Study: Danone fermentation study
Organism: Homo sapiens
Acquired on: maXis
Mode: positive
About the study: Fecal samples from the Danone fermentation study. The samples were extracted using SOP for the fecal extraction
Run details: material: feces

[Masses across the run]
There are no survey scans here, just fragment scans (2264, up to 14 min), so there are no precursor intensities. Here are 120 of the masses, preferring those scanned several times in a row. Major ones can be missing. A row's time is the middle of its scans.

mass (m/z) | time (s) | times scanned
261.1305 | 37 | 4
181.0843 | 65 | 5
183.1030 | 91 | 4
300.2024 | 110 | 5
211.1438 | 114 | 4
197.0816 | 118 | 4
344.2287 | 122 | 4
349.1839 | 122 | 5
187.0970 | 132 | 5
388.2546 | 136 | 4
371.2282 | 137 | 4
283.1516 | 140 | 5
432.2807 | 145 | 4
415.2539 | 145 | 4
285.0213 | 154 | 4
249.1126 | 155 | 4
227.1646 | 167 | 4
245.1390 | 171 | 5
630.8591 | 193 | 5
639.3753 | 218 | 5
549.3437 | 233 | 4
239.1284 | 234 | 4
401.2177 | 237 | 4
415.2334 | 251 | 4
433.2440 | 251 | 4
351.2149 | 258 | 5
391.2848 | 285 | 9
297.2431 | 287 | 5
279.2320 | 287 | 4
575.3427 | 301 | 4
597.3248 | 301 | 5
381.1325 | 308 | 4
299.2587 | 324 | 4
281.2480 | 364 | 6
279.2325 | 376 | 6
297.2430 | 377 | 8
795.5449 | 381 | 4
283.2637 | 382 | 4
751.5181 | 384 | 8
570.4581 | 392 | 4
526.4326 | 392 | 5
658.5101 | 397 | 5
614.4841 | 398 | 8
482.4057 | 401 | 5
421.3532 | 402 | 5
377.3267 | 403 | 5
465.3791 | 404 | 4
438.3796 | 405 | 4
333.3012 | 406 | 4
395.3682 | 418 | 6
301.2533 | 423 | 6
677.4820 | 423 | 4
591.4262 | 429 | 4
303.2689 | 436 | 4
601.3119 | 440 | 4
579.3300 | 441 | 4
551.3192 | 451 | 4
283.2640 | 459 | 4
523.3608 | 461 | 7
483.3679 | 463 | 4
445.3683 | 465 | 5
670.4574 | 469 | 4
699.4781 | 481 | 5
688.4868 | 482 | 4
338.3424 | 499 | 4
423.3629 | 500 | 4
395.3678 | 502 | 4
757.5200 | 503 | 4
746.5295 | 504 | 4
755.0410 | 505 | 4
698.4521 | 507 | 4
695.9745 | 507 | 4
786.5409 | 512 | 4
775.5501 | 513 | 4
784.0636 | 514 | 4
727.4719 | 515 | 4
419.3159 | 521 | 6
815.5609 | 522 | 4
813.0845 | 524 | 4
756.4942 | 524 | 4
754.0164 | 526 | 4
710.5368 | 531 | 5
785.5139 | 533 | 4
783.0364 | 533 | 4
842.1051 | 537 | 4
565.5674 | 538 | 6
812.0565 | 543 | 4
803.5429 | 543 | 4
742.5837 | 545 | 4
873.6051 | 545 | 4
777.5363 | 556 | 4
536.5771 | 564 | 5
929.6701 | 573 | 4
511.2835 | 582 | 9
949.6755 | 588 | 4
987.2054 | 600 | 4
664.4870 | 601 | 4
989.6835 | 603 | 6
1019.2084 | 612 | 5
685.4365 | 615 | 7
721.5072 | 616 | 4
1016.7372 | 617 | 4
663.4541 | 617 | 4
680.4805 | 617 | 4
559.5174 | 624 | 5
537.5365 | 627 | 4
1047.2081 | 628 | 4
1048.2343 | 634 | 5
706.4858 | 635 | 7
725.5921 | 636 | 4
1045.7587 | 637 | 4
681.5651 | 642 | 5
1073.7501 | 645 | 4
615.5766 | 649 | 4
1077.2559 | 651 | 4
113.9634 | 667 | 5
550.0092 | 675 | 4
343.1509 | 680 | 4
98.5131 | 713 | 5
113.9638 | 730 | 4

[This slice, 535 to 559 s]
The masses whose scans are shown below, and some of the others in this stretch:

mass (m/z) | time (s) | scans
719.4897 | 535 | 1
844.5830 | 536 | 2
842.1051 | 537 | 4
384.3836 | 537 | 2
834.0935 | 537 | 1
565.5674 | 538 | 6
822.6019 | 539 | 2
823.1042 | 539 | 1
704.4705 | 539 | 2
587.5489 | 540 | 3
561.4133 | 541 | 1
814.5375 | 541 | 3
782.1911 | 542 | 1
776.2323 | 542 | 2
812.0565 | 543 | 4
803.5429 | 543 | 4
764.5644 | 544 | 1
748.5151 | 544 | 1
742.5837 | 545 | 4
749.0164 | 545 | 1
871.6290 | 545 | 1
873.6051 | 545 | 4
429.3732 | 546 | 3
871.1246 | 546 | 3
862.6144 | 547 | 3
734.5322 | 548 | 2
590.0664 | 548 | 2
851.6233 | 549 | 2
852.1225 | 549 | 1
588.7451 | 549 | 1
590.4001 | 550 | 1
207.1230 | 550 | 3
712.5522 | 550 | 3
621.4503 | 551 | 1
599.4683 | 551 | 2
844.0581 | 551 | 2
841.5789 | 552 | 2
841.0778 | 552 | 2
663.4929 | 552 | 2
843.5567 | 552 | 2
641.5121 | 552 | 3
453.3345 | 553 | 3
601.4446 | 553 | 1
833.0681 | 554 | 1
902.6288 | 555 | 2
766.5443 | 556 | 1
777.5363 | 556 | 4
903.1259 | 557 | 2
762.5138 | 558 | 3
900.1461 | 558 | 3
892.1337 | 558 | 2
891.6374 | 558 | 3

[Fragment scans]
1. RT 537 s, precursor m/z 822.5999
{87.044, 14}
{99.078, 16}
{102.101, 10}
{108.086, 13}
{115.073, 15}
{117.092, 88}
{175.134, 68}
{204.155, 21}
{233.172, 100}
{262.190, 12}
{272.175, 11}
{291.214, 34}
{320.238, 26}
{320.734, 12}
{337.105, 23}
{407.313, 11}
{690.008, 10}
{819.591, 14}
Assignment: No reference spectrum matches. No formula scored well. Low-mass fragments fit 117.092 C6H13O2+, 87.044 C4H7O2+.

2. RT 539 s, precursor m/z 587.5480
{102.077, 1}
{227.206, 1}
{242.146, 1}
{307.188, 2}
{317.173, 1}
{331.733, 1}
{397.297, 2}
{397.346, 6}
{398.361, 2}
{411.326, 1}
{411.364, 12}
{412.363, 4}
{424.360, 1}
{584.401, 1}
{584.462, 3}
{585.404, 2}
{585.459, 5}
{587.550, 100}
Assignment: Best ion formula, uncertain: C36H72N2NaO2+. Another ion of the same compound would help confirm this.

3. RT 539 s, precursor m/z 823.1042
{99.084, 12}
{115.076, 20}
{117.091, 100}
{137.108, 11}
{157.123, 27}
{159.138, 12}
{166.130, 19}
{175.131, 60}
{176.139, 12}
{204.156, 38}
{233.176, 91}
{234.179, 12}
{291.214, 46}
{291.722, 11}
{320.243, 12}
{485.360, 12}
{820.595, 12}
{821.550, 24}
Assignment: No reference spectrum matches. No formula scored well. Low-mass fragments fit 157.123 C9H17O2+, 115.076 C6H11O2+.

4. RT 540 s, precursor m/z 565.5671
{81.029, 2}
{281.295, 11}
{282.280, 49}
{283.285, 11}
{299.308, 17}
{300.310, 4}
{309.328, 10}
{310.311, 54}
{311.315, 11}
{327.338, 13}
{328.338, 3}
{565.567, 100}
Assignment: Likely N-[2-(hexadecanoylamino)ethyl]octadecanamide, CCCCCCCCCCCCCCCCCC(=O)NCCNC(=O)CCCCCCCCCCCCCCC or a close isomer (C36H72N2O2, [M+H]+). Likely class: Fatty Acyls. A better scan would help confirm this.
Peaks:
565.567 C36H73N2O2+ (precursor)
327.338 C20H43N2O+
310.311 C20H40NO+
282.280 C18H36NO+
281.295 C18H37N2+

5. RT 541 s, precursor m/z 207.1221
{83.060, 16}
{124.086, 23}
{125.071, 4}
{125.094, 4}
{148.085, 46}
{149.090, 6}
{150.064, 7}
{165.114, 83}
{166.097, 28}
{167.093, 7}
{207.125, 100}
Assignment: Composition C10H15N4O+; not identified further.

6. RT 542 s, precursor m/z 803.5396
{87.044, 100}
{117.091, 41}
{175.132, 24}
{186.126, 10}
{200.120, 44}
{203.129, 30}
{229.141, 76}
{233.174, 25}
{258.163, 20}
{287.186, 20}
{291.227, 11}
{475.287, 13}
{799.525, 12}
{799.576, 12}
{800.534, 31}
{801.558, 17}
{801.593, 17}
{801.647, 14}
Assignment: Best ion formula, uncertain: C48H76NaO8+. A better scan would help confirm this.
Peaks:
287.186 C15H27O5+
233.174 C12H25O4+
229.141 C10H22NaO4+
203.129 C10H19O4+
200.120 C14H16O+•
175.132 C9H19O3+
117.091 C6H13O2+
87.044 C4H7O2+

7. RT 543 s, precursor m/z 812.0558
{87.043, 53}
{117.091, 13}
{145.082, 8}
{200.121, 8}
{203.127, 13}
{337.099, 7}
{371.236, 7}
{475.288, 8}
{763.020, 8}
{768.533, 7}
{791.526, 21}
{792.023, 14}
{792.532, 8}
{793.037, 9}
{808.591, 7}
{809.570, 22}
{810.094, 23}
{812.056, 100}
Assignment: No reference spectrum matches. No formula scored well. Low-mass fragments fit 87.043 C4H7O2+.

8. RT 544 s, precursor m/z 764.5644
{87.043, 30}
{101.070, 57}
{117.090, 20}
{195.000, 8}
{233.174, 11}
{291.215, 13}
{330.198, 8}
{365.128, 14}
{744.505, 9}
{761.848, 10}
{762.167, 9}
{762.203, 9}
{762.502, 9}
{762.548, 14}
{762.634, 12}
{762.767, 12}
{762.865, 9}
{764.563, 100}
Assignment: Composition C42H79NNaO9+; not identified further. Another ion of the same compound would help confirm this.

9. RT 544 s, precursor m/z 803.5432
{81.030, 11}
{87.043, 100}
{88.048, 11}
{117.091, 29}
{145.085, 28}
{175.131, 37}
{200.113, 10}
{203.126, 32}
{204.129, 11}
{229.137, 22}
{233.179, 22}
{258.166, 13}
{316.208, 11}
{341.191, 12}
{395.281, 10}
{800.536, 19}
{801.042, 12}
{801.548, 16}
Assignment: Best ion formula, uncertain: C48H76NaO8+. A better scan would help confirm this.

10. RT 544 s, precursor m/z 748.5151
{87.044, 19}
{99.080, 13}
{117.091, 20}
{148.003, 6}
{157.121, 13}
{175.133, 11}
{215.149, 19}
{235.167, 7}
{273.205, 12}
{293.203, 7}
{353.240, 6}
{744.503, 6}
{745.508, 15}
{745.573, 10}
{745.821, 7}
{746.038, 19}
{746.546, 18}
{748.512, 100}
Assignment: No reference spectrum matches. No formula scored well. Low-mass fragments fit 117.091 C6H13O2+, 87.044 C4H7O2+.

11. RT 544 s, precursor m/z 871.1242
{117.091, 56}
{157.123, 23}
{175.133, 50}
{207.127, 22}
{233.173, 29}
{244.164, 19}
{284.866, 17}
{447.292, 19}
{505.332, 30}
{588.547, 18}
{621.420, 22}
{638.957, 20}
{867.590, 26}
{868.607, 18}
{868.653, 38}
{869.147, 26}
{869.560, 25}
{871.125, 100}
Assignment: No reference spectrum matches. No formula scored well. Low-mass fragments fit 157.123 C9H17O2+, 117.091 C6H13O2+.

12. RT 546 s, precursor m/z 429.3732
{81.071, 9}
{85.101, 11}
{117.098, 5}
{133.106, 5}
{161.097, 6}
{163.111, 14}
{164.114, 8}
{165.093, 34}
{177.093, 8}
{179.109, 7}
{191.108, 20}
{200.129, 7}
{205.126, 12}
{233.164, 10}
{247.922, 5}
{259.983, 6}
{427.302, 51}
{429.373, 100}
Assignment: Best ion formula, uncertain: C29H49O2+.

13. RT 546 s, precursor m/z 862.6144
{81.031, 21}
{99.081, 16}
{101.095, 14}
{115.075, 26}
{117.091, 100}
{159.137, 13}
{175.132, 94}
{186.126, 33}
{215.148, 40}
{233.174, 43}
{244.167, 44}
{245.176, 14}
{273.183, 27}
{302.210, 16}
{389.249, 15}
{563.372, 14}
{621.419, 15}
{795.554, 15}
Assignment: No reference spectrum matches. No formula scored well. Low-mass fragments fit 115.075 C6H11O2+, 99.081 C6H11O+.

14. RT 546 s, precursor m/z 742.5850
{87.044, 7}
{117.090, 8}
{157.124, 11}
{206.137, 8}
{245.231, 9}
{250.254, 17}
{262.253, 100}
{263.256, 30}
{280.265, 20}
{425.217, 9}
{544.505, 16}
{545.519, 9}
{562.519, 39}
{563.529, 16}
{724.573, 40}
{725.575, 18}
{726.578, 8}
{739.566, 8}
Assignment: Likely formula C42H79NO9 ([M+H]+, ion C42H80NO9+). Likely class: Sphingolipids.
Peaks:
724.573 C42H78NO8+ loss of H2O
562.519 C36H68NO3+
262.253 C18H32N+
250.254 C17H32N+
117.090 C6H13O2+
87.044 C4H7O2+

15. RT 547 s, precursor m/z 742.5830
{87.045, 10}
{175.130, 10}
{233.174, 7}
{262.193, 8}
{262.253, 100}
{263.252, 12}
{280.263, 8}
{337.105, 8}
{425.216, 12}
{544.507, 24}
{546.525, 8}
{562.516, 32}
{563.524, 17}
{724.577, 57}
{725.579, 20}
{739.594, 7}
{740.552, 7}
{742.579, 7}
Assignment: Likely formula C42H79NO9 ([M+H]+, ion C42H80NO9+). Likely class: Sphingolipids.
Peaks:
742.579 C42H80NO9+ (precursor)
562.516 C36H68NO3+
546.525 C36H68NO2+
544.507 C36H66NO2+
280.263 C18H34NO+
262.253 C18H32N+
233.174 C12H25O4+
87.045 C4H7O2+

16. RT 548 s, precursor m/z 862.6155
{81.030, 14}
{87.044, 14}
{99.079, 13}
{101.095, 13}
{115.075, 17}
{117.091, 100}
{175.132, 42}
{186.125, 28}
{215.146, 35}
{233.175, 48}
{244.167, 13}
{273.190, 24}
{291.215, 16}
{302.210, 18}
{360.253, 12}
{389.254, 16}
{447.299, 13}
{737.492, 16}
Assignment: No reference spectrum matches. No formula scored well. Low-mass fragments fit 117.091 C6H13O2+, 87.044 C4H7O2+.

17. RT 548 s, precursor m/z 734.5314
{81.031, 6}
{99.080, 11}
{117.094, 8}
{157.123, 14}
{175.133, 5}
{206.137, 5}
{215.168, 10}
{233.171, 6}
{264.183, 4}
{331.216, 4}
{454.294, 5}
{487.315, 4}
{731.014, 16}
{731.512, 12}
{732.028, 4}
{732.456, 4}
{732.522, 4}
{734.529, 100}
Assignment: Composition C44H73NNaO6+; not identified further. Another ion of the same compound would help confirm this.

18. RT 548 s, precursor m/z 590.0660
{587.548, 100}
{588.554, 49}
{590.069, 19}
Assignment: Likely inorganic or metal-containing ion.

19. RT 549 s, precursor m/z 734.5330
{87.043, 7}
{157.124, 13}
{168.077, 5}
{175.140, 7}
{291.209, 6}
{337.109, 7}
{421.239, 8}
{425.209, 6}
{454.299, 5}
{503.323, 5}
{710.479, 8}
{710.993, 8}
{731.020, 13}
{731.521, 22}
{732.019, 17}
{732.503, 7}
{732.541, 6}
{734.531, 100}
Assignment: Composition C44H73NNaO6+; not identified further. Another ion of the same compound would help confirm this.

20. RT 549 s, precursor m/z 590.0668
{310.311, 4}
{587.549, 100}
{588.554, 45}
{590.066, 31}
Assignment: Likely inorganic or metal-containing ion. A better scan would help confirm this.

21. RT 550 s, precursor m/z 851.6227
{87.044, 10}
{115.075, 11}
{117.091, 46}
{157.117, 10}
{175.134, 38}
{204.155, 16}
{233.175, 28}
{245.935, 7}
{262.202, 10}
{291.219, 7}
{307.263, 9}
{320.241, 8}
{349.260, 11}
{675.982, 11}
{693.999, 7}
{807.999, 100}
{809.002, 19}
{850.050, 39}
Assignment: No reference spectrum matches. No formula scored well. Low-mass fragments fit 117.091 C6H13O2+, 115.075 C6H11O2+, 87.044 C4H7O2+.

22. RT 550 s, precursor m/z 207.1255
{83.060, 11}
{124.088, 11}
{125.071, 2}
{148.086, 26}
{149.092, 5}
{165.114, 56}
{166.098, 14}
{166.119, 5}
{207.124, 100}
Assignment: Best ion formula, uncertain: C10H15N4O+. A better scan would help confirm this.

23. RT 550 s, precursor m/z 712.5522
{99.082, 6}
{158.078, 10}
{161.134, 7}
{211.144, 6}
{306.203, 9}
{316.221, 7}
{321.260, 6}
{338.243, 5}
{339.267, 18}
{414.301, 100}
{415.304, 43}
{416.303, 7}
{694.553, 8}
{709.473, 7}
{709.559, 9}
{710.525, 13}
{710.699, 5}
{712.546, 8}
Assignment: Likely formula C44H73NO6 ([M+H]+, ion C44H74NO6+). Likely class: Steroids and steroid derivatives.
Candidates for C44H73NO6 [M+H]+, with the chance of each:
CCCCCC=CCC=CCCCCCCCC(=O)OC1CCC2(C)C(CCC3C2CC(O)C2(C)C(C(C)CCC(=O)NCC(=O)O)CCC32)C1, p=0.33
something else, p=0.67
Peaks:
712.546 C44H74NO6+ (precursor)
414.301 C26H40NO3+
339.267 C24H35O+

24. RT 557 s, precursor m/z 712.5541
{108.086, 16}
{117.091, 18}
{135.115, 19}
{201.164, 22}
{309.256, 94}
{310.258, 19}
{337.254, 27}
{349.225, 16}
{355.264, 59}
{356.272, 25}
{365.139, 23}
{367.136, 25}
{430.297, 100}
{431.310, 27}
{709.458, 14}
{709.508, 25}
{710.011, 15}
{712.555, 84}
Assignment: Best ion formula, uncertain: C44H74NO6+. A better scan would help confirm this.

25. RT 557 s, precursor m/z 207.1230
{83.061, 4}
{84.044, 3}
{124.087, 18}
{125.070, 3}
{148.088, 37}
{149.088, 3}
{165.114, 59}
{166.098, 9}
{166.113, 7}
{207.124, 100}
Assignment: Composition C10H15N4O+; not identified further.
Peaks:
207.124 C10H15N4O+ (precursor)
165.114 C8H13N4+ loss of C2H2O
125.070 C6H9N2O+ loss of C4H6N2
124.087 C6H10N3+ loss of C4H5NO
84.044 C4H6NO+
83.061 C4H7N2+

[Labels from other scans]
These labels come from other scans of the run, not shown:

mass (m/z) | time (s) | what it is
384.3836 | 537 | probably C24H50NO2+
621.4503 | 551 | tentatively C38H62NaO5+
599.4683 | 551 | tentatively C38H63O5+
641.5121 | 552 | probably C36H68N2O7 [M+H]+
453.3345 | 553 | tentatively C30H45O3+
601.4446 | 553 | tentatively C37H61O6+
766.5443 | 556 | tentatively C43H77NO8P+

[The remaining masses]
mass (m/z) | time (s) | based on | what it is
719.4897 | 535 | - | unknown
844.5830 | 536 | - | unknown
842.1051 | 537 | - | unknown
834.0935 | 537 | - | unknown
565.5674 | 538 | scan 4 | likely N-[2-(hexadecanoylamino)ethyl]octadecanamide or an isomer, C36H72N2O2 [M+H]+, usually a lab contaminant
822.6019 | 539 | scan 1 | unknown
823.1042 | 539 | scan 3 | unknown
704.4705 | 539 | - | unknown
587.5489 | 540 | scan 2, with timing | probably [M+Na]+ of the molecule that gives 565.5674 (likely N-[2-(hexadecanoylamino)ethyl]octadecanamide or an isomer), usually a lab contaminant
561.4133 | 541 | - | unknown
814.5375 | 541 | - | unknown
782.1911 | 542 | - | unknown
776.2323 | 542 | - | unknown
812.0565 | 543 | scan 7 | unknown
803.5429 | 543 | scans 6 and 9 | tentatively C48H76NaO8+
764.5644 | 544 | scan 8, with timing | probably [M+Na]+ of the molecule that gives 742.5837 (C42H79NO9)
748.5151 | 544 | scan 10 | unknown
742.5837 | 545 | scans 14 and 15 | probably C42H79NO9 [M+H]+
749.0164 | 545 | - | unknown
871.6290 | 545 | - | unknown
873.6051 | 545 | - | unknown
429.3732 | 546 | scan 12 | tentatively C29H49O2+
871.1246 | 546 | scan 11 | unknown
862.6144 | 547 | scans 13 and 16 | unknown
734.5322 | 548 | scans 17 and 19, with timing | probably [M+Na]+ of the molecule that gives 712.5522 (C44H73NO6)
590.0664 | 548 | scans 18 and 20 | probably an inorganic or metal-containing ion
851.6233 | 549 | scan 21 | unknown
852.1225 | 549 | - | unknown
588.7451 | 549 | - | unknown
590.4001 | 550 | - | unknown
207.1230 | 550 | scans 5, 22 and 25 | probably C10H15N4O+
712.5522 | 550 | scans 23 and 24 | probably C44H73NO6 [M+H]+
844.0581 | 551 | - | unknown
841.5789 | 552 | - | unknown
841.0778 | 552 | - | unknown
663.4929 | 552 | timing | probably [M+Na]+ of the molecule that gives 641.5121 (C36H68N2O7)
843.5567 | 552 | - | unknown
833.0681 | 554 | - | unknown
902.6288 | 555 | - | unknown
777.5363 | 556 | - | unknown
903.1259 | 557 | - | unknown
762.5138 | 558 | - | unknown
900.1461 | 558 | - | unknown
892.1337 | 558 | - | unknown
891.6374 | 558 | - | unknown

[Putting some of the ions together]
- At 538 s, 2 masses probably come from one molecule, likely N-[2-(hexadecanoylamino)ethyl]octadecanamide or an isomer (C36H72N2O2), usually a lab contaminant: 565.5674 [M+H]+ and 587.5489 [M+Na]+.
- At 545 s, 2 masses probably come from one molecule, C42H79NO9: 742.5837 [M+H]+ and 764.5644 [M+Na]+.
- At 550 s, 2 masses probably come from one molecule, C44H73NO6: 712.5522 [M+H]+ and 734.5322 [M+Na]+.
- At 552 s, 2 masses probably come from one molecule, C36H68N2O7: 641.5121 [M+H]+ and 663.4929 [M+Na]+.